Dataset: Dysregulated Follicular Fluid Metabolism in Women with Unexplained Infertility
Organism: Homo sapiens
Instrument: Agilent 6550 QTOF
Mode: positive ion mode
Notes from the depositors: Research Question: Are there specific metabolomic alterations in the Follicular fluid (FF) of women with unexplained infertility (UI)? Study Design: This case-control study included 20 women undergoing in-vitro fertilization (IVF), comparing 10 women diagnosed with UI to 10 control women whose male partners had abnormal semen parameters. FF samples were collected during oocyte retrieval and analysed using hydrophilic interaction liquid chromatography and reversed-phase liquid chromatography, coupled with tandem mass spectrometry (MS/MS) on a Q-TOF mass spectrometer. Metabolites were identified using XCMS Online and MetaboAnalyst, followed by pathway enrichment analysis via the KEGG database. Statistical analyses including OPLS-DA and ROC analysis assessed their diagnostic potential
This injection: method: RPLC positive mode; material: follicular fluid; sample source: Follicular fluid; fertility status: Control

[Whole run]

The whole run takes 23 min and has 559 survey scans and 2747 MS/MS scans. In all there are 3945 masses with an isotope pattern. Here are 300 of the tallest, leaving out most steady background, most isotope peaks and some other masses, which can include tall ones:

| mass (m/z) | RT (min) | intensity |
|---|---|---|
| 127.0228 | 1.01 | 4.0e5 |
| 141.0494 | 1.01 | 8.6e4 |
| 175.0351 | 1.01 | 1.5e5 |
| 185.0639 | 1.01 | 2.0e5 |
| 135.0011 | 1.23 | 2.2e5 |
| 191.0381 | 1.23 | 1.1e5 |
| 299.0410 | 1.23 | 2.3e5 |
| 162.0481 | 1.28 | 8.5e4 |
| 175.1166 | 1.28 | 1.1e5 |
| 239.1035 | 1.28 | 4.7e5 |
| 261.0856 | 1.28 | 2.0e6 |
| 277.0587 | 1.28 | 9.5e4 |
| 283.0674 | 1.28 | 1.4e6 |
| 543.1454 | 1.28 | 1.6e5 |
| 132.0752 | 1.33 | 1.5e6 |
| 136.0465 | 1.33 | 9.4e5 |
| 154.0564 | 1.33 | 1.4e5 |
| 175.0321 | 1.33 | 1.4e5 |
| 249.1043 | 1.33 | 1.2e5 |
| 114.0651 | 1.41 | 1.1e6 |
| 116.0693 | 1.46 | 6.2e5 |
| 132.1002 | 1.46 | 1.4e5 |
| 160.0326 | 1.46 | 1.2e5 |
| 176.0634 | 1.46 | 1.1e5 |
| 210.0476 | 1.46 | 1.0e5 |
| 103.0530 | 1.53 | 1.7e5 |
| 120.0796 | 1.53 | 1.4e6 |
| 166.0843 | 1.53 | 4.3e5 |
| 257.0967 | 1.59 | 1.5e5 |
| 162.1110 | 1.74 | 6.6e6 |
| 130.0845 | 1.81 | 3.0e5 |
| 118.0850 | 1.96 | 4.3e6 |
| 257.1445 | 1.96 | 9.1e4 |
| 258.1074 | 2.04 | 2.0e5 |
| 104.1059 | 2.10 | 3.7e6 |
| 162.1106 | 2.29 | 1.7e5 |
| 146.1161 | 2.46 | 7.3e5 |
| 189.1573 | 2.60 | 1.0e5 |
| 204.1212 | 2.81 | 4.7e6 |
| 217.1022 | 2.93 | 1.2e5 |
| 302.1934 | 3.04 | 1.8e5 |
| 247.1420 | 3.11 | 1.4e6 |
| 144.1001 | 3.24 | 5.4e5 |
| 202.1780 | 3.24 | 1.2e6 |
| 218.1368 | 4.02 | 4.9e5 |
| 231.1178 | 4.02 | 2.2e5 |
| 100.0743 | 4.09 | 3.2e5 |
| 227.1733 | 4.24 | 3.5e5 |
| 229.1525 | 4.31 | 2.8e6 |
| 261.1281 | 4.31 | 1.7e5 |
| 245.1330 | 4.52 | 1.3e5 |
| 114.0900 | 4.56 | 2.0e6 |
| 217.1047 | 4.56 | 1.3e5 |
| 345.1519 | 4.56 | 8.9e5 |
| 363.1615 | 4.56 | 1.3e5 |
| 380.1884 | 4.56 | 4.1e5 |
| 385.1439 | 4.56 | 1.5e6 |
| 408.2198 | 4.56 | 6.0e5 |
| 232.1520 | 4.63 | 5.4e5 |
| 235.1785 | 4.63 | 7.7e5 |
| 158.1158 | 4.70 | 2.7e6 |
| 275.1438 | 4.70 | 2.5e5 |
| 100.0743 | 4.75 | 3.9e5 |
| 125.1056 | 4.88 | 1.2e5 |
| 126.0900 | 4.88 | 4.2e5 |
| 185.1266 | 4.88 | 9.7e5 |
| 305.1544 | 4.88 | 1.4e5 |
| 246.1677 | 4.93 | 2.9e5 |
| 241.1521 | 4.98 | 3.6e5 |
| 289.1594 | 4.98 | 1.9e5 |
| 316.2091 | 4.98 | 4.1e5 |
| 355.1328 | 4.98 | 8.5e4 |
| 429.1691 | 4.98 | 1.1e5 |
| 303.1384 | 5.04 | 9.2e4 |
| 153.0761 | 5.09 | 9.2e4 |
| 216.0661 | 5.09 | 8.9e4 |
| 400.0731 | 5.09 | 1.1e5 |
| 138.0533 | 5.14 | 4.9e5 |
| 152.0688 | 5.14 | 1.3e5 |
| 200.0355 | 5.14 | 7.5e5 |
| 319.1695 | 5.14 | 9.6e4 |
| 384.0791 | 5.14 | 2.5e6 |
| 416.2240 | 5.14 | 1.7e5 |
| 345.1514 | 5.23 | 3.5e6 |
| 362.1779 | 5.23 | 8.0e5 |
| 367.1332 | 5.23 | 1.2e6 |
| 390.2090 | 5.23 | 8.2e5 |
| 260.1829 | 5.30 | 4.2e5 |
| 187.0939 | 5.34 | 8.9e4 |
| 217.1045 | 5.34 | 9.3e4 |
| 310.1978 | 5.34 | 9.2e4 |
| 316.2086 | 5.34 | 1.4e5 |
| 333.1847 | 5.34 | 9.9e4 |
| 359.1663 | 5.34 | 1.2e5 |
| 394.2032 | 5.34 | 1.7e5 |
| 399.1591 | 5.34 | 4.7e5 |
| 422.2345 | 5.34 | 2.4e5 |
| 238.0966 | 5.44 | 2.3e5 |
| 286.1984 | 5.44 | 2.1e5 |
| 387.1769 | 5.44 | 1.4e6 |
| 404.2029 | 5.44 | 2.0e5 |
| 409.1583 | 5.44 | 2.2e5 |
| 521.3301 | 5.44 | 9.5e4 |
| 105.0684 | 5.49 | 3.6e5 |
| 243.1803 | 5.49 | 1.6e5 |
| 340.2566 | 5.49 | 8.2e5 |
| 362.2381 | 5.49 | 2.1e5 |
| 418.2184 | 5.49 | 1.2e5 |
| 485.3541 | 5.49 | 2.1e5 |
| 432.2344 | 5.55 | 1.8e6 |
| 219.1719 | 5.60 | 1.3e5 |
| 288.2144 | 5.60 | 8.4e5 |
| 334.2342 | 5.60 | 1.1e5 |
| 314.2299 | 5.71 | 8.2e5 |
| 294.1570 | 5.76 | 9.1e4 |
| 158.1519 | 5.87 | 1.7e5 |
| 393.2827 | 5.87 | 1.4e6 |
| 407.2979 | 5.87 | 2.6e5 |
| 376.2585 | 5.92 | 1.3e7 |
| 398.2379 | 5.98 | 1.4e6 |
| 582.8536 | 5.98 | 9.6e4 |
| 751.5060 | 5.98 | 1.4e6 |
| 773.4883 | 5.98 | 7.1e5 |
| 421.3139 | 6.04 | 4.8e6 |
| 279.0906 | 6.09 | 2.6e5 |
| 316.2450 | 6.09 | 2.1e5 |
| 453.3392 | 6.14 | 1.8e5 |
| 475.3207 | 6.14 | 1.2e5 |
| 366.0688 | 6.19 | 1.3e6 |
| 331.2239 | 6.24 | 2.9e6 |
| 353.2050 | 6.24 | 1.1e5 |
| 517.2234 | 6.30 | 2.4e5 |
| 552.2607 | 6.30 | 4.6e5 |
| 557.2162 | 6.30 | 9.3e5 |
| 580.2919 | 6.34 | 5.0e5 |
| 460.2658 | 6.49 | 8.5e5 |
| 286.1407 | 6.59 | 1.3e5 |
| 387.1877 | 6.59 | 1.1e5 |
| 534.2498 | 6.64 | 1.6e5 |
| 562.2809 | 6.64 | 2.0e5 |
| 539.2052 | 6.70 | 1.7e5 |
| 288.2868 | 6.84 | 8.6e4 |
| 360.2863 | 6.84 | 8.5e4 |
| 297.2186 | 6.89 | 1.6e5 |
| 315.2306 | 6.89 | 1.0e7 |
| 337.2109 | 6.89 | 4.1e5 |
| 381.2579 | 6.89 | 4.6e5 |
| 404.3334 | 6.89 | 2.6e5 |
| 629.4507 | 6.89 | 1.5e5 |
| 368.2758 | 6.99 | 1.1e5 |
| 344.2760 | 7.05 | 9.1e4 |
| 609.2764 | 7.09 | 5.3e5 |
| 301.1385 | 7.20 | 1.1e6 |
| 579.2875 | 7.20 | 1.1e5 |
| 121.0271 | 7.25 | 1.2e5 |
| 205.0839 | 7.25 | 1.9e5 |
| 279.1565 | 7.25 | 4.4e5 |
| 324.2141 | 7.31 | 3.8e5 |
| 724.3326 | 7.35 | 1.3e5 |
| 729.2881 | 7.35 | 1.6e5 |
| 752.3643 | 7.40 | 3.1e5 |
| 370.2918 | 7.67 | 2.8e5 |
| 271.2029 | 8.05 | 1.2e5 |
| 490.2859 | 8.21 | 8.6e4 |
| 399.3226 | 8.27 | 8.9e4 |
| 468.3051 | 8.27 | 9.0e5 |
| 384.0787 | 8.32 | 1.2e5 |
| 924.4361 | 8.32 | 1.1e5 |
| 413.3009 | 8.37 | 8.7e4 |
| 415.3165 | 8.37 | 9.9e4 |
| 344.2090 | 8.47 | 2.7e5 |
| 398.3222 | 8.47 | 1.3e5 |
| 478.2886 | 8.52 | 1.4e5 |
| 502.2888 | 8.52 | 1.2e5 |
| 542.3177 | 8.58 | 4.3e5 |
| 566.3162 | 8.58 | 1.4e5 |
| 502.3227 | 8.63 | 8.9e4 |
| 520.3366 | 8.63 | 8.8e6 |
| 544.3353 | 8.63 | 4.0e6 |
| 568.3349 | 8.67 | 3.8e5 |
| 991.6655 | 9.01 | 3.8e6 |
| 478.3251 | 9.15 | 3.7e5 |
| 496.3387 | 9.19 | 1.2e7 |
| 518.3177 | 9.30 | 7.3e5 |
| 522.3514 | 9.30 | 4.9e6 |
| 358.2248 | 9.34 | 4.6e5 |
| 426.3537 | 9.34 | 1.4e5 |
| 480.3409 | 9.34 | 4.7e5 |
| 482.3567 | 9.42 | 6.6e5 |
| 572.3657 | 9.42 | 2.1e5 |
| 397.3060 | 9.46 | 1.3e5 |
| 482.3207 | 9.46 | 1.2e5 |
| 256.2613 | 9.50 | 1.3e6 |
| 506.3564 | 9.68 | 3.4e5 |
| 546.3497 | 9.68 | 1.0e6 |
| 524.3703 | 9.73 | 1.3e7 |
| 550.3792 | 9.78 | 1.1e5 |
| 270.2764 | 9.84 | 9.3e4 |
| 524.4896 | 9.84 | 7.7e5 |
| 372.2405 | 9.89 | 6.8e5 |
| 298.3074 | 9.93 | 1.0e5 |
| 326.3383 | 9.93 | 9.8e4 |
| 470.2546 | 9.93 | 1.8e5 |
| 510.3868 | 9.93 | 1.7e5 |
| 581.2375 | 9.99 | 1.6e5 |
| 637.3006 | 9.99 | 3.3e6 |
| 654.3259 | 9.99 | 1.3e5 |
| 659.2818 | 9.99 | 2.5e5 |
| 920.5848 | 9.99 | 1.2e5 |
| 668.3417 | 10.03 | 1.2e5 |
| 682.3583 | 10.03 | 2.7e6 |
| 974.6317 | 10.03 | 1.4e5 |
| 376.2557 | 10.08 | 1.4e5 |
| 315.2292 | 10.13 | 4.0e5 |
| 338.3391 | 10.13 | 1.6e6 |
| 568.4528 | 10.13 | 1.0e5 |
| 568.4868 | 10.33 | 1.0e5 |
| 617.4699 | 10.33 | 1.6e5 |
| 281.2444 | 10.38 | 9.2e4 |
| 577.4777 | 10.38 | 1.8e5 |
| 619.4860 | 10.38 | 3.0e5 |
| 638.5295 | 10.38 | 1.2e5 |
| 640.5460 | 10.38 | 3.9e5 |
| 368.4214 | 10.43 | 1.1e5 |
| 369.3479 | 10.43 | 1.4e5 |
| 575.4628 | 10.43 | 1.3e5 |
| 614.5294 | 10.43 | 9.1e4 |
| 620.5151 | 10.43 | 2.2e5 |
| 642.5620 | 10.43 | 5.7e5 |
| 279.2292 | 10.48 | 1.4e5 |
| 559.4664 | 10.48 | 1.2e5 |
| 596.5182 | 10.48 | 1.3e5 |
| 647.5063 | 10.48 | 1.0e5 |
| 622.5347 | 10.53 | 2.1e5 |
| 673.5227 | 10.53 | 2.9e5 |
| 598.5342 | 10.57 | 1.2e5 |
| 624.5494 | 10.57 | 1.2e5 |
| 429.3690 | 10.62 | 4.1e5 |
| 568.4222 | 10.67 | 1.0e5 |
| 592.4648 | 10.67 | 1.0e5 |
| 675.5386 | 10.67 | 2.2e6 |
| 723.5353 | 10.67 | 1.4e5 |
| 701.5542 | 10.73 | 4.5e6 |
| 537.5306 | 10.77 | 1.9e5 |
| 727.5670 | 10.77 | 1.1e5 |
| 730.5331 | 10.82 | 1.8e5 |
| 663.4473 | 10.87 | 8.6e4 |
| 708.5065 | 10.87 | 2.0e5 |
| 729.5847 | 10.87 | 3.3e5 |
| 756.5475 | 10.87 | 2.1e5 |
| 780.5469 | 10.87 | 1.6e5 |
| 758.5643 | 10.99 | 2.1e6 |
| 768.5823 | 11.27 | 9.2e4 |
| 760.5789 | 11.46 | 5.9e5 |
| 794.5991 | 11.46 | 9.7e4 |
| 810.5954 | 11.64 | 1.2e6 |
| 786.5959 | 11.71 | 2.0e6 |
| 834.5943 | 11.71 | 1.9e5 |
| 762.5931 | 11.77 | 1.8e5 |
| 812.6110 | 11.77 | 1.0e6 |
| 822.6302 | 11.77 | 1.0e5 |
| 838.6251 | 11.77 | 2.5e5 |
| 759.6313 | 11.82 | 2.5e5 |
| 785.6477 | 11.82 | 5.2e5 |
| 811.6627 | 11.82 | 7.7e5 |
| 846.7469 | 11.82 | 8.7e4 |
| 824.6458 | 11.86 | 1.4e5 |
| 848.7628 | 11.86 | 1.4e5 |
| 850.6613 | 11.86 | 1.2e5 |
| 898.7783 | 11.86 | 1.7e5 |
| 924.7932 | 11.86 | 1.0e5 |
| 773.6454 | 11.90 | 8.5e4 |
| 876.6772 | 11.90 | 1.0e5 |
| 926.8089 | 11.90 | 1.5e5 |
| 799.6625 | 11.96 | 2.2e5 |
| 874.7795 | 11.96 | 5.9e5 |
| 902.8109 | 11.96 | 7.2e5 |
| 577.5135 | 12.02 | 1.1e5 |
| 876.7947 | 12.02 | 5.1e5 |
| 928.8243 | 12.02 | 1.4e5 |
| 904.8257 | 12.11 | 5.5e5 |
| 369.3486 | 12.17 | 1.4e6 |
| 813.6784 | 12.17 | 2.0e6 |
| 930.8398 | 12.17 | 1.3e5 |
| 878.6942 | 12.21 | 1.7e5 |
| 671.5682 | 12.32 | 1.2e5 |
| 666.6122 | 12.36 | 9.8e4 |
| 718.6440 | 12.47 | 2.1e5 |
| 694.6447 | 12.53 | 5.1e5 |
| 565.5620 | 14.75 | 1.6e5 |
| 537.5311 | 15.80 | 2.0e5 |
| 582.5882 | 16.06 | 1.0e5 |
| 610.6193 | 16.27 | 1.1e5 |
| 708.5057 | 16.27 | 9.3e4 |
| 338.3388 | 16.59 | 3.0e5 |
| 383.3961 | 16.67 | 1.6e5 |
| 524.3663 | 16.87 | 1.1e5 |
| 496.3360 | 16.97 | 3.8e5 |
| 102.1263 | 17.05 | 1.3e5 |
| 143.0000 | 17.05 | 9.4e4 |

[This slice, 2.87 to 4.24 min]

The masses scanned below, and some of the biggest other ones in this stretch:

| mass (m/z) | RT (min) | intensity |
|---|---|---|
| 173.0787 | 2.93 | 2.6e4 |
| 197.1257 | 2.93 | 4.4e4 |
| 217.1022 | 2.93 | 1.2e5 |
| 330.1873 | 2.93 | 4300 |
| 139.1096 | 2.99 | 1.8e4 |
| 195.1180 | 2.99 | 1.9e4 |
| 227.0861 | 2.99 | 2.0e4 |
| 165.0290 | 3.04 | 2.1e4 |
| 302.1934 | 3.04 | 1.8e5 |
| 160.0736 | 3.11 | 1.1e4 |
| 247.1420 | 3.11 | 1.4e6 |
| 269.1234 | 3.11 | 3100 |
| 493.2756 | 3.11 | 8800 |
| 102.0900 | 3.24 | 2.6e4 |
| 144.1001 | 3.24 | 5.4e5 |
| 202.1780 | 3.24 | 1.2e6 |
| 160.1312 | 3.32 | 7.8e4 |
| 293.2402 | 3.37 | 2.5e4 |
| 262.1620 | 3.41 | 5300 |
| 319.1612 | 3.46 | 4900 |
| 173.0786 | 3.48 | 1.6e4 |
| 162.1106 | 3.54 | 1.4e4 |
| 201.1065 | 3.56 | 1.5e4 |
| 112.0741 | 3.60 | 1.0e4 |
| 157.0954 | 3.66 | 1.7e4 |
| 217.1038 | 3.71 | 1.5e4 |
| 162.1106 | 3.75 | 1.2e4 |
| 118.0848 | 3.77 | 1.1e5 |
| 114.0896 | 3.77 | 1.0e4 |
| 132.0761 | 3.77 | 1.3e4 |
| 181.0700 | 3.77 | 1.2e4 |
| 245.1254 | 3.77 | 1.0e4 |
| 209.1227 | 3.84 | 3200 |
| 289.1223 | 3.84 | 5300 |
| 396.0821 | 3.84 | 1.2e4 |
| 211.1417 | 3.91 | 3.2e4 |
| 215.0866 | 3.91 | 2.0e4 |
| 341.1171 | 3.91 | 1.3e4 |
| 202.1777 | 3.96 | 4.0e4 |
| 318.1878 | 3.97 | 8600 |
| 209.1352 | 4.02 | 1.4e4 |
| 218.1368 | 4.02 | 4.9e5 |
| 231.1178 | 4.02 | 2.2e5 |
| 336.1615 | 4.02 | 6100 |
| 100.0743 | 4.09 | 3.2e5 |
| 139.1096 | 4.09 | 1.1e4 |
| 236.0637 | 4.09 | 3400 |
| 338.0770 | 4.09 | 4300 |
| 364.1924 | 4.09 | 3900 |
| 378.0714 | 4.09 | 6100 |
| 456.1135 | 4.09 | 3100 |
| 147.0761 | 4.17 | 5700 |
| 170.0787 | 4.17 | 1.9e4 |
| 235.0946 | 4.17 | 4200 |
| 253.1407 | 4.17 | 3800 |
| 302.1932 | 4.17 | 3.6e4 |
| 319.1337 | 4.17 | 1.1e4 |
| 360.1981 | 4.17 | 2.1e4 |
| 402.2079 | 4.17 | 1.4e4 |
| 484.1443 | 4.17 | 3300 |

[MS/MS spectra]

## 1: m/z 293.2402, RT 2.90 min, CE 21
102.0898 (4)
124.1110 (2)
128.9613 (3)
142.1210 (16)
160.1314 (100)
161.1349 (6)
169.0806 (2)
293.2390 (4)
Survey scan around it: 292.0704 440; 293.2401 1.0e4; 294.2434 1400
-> Tentatively Edetol, CC(O)CN(CCN(CC(C)O)CC(C)O)CC(C)O (C14H32N2O4, [M+H]+). Estimated probability 0.52.
Possible structures for C14H32N2O4 [M+H]+ (probability):
Edetol, CC(O)CN(CCN(CC(C)O)CC(C)O)CC(C)O, p=0.52
none of these, p=0.48
Peak assignments:
m/z 293.2390 precursor
m/z 160.1314 C8H18NO2+
m/z 142.1210 C8H16NO+

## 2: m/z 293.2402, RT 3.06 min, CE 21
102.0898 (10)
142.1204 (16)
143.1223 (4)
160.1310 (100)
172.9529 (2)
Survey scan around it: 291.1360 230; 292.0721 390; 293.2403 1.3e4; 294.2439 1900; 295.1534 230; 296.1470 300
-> Tentatively Edetol, CC(O)CN(CCN(CC(C)O)CC(C)O)CC(C)O (C14H32N2O4, [M+H]+). Estimated probability 0.53. Class: Organonitrogen compounds.
Possible structures for C14H32N2O4 [M+H]+ (probability):
Edetol, CC(O)CN(CCN(CC(C)O)CC(C)O)CC(C)O, p=0.53
none of these, p=0.47
Peak assignments:
m/z 160.1310 C8H18NO2+
m/z 142.1204 C8H16NO+
m/z 102.0898 C5H12NO+

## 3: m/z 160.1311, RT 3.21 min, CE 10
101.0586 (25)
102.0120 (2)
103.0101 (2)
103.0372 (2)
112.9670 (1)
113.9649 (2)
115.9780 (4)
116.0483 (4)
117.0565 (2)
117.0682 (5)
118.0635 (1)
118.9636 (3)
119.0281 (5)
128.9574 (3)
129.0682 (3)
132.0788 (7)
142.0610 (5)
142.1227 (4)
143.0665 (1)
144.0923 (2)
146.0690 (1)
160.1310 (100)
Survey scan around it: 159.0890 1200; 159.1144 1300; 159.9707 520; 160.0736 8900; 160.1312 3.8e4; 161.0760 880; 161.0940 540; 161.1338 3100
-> The ion is C8H18NO2+. A better scan would help confirm this.

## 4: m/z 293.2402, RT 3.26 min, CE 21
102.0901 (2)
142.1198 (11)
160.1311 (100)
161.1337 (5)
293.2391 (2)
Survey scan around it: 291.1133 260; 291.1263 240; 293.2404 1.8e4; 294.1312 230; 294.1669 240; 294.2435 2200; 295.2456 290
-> Tentatively Edetol, CC(O)CN(CCN(CC(C)O)CC(C)O)CC(C)O (C14H32N2O4, [M+H]+). Estimated probability 0.53.
Possible structures for C14H32N2O4 [M+H]+ (probability):
Edetol, CC(O)CN(CCN(CC(C)O)CC(C)O)CC(C)O, p=0.53
none of these, p=0.47
Peak assignments:
m/z 293.2391 precursor
m/z 160.1311 C8H18NO2+

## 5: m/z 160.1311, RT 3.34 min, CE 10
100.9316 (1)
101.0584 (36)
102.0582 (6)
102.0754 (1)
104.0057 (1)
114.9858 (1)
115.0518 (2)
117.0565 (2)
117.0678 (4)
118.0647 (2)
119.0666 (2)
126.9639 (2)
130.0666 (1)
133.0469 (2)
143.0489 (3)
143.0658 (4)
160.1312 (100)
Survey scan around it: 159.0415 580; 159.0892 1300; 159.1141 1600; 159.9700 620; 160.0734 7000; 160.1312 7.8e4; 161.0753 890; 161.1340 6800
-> Tentative composition C8H18NO2+. Estimated probability 0.79.
Peak assignments:
m/z 160.1312 precursor
m/z 101.0584 C5H9O2+

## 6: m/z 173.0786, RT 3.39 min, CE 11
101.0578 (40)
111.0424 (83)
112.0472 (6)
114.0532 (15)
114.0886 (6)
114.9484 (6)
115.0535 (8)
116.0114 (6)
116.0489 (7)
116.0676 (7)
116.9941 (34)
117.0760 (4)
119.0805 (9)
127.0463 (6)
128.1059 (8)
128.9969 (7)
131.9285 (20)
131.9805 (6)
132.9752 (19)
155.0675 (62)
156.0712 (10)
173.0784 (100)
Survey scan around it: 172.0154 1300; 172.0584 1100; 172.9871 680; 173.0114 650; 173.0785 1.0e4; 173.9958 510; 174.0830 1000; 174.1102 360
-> Tentative composition C8H13O4+. The call may need more than this one scan. Estimated probability 0.84.
Possible structures (probability):
6-(2-hydroxyethoxy)-6-oxohexanoic acid, O=C(O)CCCCC(=O)OCCO as [M+H-H2O]+, p=0.07
1,4-dioxecane-5,10-dione, O=C1CCCCC(=O)OCCO1 as [M+H]+, p=0.06
none of these, p=0.87
Peak assignments:
m/z 173.0784 precursor
m/z 155.0675 C8H11O3+
m/z 111.0424 C6H7O2+
m/z 101.0578 C5H9O2+

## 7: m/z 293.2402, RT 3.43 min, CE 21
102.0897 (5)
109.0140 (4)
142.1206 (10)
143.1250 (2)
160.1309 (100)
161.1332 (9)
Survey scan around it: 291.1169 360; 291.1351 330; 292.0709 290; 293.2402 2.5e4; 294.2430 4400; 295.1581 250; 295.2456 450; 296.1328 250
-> Tentatively Edetol, CC(O)CN(CCN(CC(C)O)CC(C)O)CC(C)O (C14H32N2O4, [M+H]+). Estimated probability 0.53.
Possible structures for C14H32N2O4 [M+H]+ (probability):
Edetol, CC(O)CN(CCN(CC(C)O)CC(C)O)CC(C)O, p=0.53
none of these, p=0.47
Peak assignments:
m/z 160.1309 C8H18NO2+
m/z 142.1206 C8H16NO+
m/z 102.0897 C5H12NO+

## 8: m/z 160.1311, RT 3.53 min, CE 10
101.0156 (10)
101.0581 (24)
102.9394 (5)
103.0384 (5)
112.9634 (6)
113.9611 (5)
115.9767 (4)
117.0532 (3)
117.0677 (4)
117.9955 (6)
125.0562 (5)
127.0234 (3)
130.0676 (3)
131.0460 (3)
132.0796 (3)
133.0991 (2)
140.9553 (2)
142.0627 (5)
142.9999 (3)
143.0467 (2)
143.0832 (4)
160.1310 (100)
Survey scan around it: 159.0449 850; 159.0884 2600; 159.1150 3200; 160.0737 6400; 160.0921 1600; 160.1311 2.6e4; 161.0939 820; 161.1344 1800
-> The ion is C8H18NO2+. A better scan would help confirm this.

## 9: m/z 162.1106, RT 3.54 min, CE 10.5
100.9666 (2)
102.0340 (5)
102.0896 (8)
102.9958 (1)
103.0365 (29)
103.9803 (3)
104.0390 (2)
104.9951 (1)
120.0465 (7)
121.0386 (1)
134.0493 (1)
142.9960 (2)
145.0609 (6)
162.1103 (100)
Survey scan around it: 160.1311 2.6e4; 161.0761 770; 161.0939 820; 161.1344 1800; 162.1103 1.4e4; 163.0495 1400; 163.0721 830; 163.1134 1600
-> Tentative composition C7H16NO3+. This ion alone may not settle the call.

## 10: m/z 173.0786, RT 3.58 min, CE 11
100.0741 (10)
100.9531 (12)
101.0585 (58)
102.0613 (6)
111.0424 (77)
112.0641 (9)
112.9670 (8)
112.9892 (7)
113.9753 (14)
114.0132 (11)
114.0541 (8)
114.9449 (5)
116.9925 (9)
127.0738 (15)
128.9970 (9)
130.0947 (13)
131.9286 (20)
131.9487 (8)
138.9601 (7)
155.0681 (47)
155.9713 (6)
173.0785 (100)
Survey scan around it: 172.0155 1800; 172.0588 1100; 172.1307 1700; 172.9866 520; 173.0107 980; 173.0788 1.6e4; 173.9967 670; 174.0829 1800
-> Tentative composition C8H13O4+. The call may need more than this one scan. Estimated probability 0.84.
Possible structures (probability):
6-(2-hydroxyethoxy)-6-oxohexanoic acid, O=C(O)CCCCC(=O)OCCO as [M+H-H2O]+, p=0.07
1,4-dioxecane-5,10-dione, O=C1CCCCC(=O)OCCO1 as [M+H]+, p=0.06
none of these, p=0.87
Peak assignments:
m/z 173.0785 precursor
m/z 155.0681 C8H11O3+
m/z 127.0738 C7H11O2+
m/z 111.0424 C6H7O2+
m/z 101.0585 C5H9O2+

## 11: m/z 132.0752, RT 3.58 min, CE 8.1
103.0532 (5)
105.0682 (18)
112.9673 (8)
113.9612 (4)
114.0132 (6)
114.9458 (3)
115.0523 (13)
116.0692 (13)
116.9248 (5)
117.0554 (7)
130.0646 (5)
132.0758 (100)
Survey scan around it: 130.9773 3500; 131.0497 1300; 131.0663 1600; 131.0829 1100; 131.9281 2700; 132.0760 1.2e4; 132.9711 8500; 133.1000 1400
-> No annotation.

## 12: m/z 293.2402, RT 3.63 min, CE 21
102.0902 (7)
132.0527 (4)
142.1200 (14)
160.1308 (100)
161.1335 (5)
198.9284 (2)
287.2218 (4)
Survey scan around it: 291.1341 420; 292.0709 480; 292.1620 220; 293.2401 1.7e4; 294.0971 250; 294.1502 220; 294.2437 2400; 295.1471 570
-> Tentatively Edetol, CC(O)CN(CCN(CC(C)O)CC(C)O)CC(C)O (C14H32N2O4, [M+H]+). Estimated probability 0.52.
Possible structures for C14H32N2O4 [M+H]+ (probability):
Edetol, CC(O)CN(CCN(CC(C)O)CC(C)O)CC(C)O, p=0.52
none of these, p=0.48
Peak assignments:
m/z 160.1308 C8H18NO2+
m/z 142.1200 C8H16NO+
m/z 102.0902 C5H12NO+

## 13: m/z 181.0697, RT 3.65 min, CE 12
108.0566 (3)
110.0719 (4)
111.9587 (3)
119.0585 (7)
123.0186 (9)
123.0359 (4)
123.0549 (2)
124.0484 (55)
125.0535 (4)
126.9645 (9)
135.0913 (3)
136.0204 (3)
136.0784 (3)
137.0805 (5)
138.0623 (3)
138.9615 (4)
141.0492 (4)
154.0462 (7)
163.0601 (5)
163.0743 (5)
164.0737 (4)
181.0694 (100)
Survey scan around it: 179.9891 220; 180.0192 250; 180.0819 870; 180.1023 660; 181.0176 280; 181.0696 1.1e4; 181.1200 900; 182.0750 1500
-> Tentative composition C7H9N4O2+. Estimated probability 0.78.
Possible structures for C7H8N4O2 [M+H]+ (probability):
Theobromine, Cn1cnc2c1c(=O)[nH]c(=O)n2C, p=0.07
Cn1c2ncnc-2c(O)n(C)c1=O, p=0.05
Paraxanthine, Cn1c(O)nc2ncn(C)c2c1=O, p=0.04
none of these, p=0.84
Peak assignments:
m/z 181.0694 precursor
m/z 163.0601 C7H7N4O+
m/z 154.0462 C5H6N4O2+•
m/z 137.0805 C6H9N4+
m/z 124.0484 C5H6N3O+

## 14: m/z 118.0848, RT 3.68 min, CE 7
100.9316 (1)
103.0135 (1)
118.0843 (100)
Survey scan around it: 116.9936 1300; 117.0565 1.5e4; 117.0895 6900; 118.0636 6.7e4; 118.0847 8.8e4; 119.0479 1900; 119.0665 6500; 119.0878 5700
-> The ion is C5H12NO2+. A better scan would help confirm this.

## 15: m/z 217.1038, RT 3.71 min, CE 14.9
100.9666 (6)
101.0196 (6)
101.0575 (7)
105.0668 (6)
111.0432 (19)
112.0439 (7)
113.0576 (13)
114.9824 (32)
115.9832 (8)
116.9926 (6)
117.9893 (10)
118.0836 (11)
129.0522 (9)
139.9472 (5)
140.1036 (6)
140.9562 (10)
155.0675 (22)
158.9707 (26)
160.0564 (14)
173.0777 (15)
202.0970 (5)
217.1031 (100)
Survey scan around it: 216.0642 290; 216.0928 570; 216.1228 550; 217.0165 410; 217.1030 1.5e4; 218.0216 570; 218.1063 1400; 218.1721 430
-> Tentative composition C10H17O5+. The call may need more than this one scan.

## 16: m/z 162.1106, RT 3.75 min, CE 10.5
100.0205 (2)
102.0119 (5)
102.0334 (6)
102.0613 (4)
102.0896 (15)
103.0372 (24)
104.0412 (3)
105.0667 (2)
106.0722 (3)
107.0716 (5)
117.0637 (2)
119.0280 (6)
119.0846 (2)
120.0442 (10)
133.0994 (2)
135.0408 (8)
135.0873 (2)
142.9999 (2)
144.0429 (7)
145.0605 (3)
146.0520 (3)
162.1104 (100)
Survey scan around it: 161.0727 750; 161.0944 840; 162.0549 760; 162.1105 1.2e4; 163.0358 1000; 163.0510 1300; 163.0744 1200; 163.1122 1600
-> Tentative composition C7H16NO3+.

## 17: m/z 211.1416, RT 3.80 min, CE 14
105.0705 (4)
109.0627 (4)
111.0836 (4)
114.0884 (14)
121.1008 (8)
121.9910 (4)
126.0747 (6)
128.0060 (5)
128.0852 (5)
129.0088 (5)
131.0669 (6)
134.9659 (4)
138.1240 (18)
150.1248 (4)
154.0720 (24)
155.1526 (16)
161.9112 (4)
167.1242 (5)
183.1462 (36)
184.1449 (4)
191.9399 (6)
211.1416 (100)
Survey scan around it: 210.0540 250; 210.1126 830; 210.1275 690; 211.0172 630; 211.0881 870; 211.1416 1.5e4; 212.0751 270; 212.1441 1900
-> [M+H]+ of C11H18N2O2; a weak lead is Cyclo(proline-leucine), CC(C)CC1NC(=O)C2CCCN2C1=O or something close to it.

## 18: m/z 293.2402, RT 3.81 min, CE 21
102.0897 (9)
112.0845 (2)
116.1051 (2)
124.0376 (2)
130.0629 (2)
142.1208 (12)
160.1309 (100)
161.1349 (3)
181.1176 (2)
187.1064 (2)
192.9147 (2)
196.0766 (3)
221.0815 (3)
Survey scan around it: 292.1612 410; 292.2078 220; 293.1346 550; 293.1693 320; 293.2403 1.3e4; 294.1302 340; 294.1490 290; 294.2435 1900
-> Tentatively Edetol, CC(O)CN(CCN(CC(C)O)CC(C)O)CC(C)O (C14H32N2O4, [M+H]+). Estimated probability 0.52. Class: Organonitrogen compounds.
Possible structures for C14H32N2O4 [M+H]+ (probability):
Edetol, CC(O)CN(CCN(CC(C)O)CC(C)O)CC(C)O, p=0.52
none of these, p=0.48
Peak assignments:
m/z 160.1309 C8H18NO2+
m/z 142.1208 C8H16NO+
m/z 102.0897 C5H12NO+

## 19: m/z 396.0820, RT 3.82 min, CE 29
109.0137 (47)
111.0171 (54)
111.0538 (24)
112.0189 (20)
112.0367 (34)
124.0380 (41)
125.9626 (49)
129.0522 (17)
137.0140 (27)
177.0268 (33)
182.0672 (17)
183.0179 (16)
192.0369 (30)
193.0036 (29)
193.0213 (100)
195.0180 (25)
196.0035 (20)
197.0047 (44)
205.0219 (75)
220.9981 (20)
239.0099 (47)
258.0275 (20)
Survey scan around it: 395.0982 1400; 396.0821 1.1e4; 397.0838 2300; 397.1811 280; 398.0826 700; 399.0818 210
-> Mass differences fit C8H13NO5 to 193.0036. Small ions: 111.0538 C5H7N2O+, 111.0171 C4H3N2O2+.

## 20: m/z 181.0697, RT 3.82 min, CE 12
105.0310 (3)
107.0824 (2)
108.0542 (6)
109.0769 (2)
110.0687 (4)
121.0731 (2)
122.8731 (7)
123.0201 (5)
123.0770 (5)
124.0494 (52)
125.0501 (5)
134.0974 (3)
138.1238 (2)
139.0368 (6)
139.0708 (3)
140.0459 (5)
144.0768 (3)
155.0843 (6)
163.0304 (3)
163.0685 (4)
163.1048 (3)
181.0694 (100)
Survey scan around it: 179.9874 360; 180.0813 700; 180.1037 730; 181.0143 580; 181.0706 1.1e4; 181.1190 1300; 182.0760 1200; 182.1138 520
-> Tentative composition C7H9N4O2+. A better scan would help confirm this. Estimated probability 0.77.
Possible structures for C7H8N4O2 [M+H]+ (probability):
Theobromine, Cn1cnc2c1c(=O)[nH]c(=O)n2C, p=0.05
Cn1c2ncnc-2c(O)n(C)c1=O, p=0.04
Paraxanthine, Cn1c(O)nc2ncn(C)c2c1=O, p=0.03
none of these, p=0.88
Peak assignments:
m/z 181.0694 precursor
m/z 139.0368 C5H5N3O2+•
m/z 124.0494 C5H6N3O+
m/z 108.0542 C5H6N3+

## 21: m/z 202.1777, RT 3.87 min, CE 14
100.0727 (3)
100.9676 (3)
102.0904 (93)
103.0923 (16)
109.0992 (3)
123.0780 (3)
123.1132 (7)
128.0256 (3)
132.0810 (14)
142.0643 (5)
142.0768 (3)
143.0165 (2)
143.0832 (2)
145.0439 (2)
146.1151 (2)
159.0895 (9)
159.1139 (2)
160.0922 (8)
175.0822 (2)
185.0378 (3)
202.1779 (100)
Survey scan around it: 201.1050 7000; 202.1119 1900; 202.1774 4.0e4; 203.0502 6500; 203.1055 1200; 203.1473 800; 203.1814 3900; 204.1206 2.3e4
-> Tentatively 4-Hydroxy-1-(2-hydroxyethyl)-2,2,6,6-tetramethylpiperidine, CC1(C)CC(O)CC(C)(C)N1CCO (C11H23NO2, [M+H]+). A better scan would help confirm this. Estimated probability 0.66.
Possible structures for C11H23NO2 [M+H]+ (probability):
4-Hydroxy-1-(2-hydroxyethyl)-2,2,6,6-tetramethylpiperidine, CC1(C)CC(O)CC(C)(C)N1CCO, p=0.66
1-(2-hydroxyethyl)-2,2,5,6-tetramethylpiperidin-4-ol, CC1C(O)CC(C)(C)N(CCO)C1C, p=0.03
none of these, p=0.31
Peak assignments:
m/z 202.1779 precursor
m/z 102.0904 C5H12NO+

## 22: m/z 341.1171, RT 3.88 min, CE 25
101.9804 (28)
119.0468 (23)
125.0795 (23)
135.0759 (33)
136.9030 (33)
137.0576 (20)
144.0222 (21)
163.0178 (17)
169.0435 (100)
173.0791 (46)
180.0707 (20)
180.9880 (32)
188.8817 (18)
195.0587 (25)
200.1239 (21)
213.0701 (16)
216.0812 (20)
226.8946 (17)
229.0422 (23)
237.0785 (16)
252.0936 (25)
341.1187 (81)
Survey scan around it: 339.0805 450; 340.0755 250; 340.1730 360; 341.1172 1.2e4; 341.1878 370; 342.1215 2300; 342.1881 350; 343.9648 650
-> Mass differences fit C6H10O4 to 195.0587.

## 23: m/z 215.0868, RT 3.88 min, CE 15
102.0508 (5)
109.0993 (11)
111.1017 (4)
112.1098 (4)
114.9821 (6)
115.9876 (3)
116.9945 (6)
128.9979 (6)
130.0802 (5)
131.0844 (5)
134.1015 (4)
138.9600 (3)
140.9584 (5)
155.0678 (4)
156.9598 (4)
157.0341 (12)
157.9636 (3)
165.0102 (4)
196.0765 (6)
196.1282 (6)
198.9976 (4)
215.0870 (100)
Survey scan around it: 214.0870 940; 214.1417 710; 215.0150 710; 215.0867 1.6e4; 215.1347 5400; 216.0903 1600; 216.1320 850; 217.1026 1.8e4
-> Small ions: 131.0844 C10H11+.

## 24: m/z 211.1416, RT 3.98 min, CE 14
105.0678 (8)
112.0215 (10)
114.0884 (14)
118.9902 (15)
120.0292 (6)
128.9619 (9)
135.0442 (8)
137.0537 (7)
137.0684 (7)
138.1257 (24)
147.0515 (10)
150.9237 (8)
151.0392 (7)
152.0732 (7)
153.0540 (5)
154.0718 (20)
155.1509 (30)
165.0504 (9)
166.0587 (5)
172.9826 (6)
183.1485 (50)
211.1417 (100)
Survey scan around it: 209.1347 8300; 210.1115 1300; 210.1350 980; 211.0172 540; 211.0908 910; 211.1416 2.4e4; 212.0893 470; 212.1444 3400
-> Tentative composition C11H19N2O2+.

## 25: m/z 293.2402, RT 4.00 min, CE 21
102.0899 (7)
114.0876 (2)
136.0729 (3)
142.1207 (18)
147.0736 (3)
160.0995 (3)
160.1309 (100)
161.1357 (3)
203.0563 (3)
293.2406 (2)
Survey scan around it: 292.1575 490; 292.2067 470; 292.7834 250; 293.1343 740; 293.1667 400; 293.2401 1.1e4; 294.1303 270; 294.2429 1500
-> Tentatively Edetol, CC(O)CN(CCN(CC(C)O)CC(C)O)CC(C)O (C14H32N2O4, [M+H]+). Estimated probability 0.51.
Possible structures for C14H32N2O4 [M+H]+ (probability):
Edetol, CC(O)CN(CCN(CC(C)O)CC(C)O)CC(C)O, p=0.51
none of these, p=0.49
Peak assignments:
m/z 293.2406 precursor
m/z 160.1309 C8H18NO2+
m/z 142.1207 C8H16NO+
m/z 102.0899 C5H12NO+

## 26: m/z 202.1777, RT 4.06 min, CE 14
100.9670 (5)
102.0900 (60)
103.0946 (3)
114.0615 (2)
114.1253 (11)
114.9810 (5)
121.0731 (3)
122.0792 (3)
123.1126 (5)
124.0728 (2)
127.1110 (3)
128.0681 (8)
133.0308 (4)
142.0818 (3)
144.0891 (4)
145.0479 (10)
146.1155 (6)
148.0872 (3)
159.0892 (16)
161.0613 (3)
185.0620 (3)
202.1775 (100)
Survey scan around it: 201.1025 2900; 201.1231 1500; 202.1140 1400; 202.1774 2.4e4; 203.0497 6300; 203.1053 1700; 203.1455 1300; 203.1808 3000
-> Tentative composition C11H24NO2+. Estimated probability 0.86.
Possible structures for C11H23NO2 [M+H]+ (probability):
4-Hydroxy-1-(2-hydroxyethyl)-2,2,6,6-tetramethylpiperidine, CC1(C)CC(O)CC(C)(C)N1CCO, p=0.21
none of these, p=0.79
Peak assignments:
m/z 202.1775 precursor
m/z 146.1155 C7H16NO2+
m/z 127.1110 C8H15O+
m/z 102.0900 C5H12NO+

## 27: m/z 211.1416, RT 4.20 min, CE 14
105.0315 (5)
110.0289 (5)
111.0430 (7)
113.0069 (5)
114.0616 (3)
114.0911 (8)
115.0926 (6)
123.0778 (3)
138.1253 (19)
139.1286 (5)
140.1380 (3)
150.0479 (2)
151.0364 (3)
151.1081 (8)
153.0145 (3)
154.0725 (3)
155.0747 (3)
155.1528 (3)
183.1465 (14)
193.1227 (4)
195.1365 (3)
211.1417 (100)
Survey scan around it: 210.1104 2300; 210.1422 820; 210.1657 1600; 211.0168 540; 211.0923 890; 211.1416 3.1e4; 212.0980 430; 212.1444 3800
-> [M+H]+ of C11H18N2O2; a weak lead is Cyclo(proline-leucine), CC(C)CC1NC(=O)C2CCCN2C1=O or something close to it.

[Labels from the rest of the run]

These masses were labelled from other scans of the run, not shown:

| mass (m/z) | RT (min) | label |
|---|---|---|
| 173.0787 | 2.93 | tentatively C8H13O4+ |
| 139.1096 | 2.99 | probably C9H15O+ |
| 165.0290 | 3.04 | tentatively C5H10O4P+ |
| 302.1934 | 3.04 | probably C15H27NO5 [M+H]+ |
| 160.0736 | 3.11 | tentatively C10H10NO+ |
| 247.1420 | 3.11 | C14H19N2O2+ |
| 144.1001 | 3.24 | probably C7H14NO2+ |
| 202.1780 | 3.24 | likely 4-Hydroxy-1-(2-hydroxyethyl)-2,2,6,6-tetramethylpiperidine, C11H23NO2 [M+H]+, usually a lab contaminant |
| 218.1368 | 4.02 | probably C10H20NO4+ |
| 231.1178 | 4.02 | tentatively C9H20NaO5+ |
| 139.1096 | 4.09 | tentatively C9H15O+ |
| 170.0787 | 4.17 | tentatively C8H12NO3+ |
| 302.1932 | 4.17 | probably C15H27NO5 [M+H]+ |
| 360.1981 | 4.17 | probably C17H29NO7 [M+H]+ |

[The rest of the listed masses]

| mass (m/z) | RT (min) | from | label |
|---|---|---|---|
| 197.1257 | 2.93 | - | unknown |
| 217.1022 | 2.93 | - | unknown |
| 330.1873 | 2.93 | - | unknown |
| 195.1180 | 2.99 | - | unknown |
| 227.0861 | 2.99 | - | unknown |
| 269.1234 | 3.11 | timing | probably [M+Na]+ of the molecule that gives 247.1420 (C14H18N2O2) |
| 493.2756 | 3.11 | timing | probably [2M+H]+ of the molecule that gives 247.1420 (C14H18N2O2) |
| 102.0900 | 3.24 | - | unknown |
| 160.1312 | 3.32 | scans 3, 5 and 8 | probably C8H18NO2+ |
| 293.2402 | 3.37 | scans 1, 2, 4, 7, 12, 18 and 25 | tentatively Edetol, C14H32N2O4 [M+H]+, usually a lab contaminant |
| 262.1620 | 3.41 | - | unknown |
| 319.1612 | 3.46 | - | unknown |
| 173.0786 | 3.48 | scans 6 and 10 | tentatively C8H13O4+ |
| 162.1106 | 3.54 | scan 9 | tentatively C7H16NO3+ |
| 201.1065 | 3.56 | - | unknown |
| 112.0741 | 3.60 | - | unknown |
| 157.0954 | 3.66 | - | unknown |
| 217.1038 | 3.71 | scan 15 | tentatively C10H17O5+ |
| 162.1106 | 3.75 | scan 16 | tentatively C7H16NO3+ |
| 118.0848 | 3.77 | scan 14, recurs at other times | probably C5H12NO2+ (perhaps background, or a peak's tail) |
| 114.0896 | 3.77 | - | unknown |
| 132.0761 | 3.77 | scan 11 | unknown |
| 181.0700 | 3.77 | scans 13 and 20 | tentatively C7H9N4O2+ |
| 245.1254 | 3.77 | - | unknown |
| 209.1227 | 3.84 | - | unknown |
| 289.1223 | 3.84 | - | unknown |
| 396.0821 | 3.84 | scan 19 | unknown |
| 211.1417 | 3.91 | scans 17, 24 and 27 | tentatively Cyclo(proline-leucine) or an isomer, C11H18N2O2 [M+H]+ |
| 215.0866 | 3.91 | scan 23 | unknown |
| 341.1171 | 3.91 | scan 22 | unknown |
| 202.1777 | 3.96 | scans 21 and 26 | tentatively 4-Hydroxy-1-(2-hydroxyethyl)-2,2,6,6-tetramethylpiperidine, C11H23NO2 [M+H]+, usually a lab contaminant |
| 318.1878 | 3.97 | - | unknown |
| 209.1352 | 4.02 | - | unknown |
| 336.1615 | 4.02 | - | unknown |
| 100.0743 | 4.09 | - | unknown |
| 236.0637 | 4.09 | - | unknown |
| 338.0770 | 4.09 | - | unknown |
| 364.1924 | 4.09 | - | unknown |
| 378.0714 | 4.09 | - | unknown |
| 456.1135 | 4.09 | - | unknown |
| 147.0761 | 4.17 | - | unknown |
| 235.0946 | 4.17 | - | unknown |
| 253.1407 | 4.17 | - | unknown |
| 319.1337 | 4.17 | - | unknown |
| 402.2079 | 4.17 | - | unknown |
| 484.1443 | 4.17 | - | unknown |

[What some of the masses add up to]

- At 3.11 min, 3 masses probably come from one molecule, C14H18N2O2: 247.1420 [M+H]+, 269.1234 [M+Na]+ and 493.2756 [2M+H]+.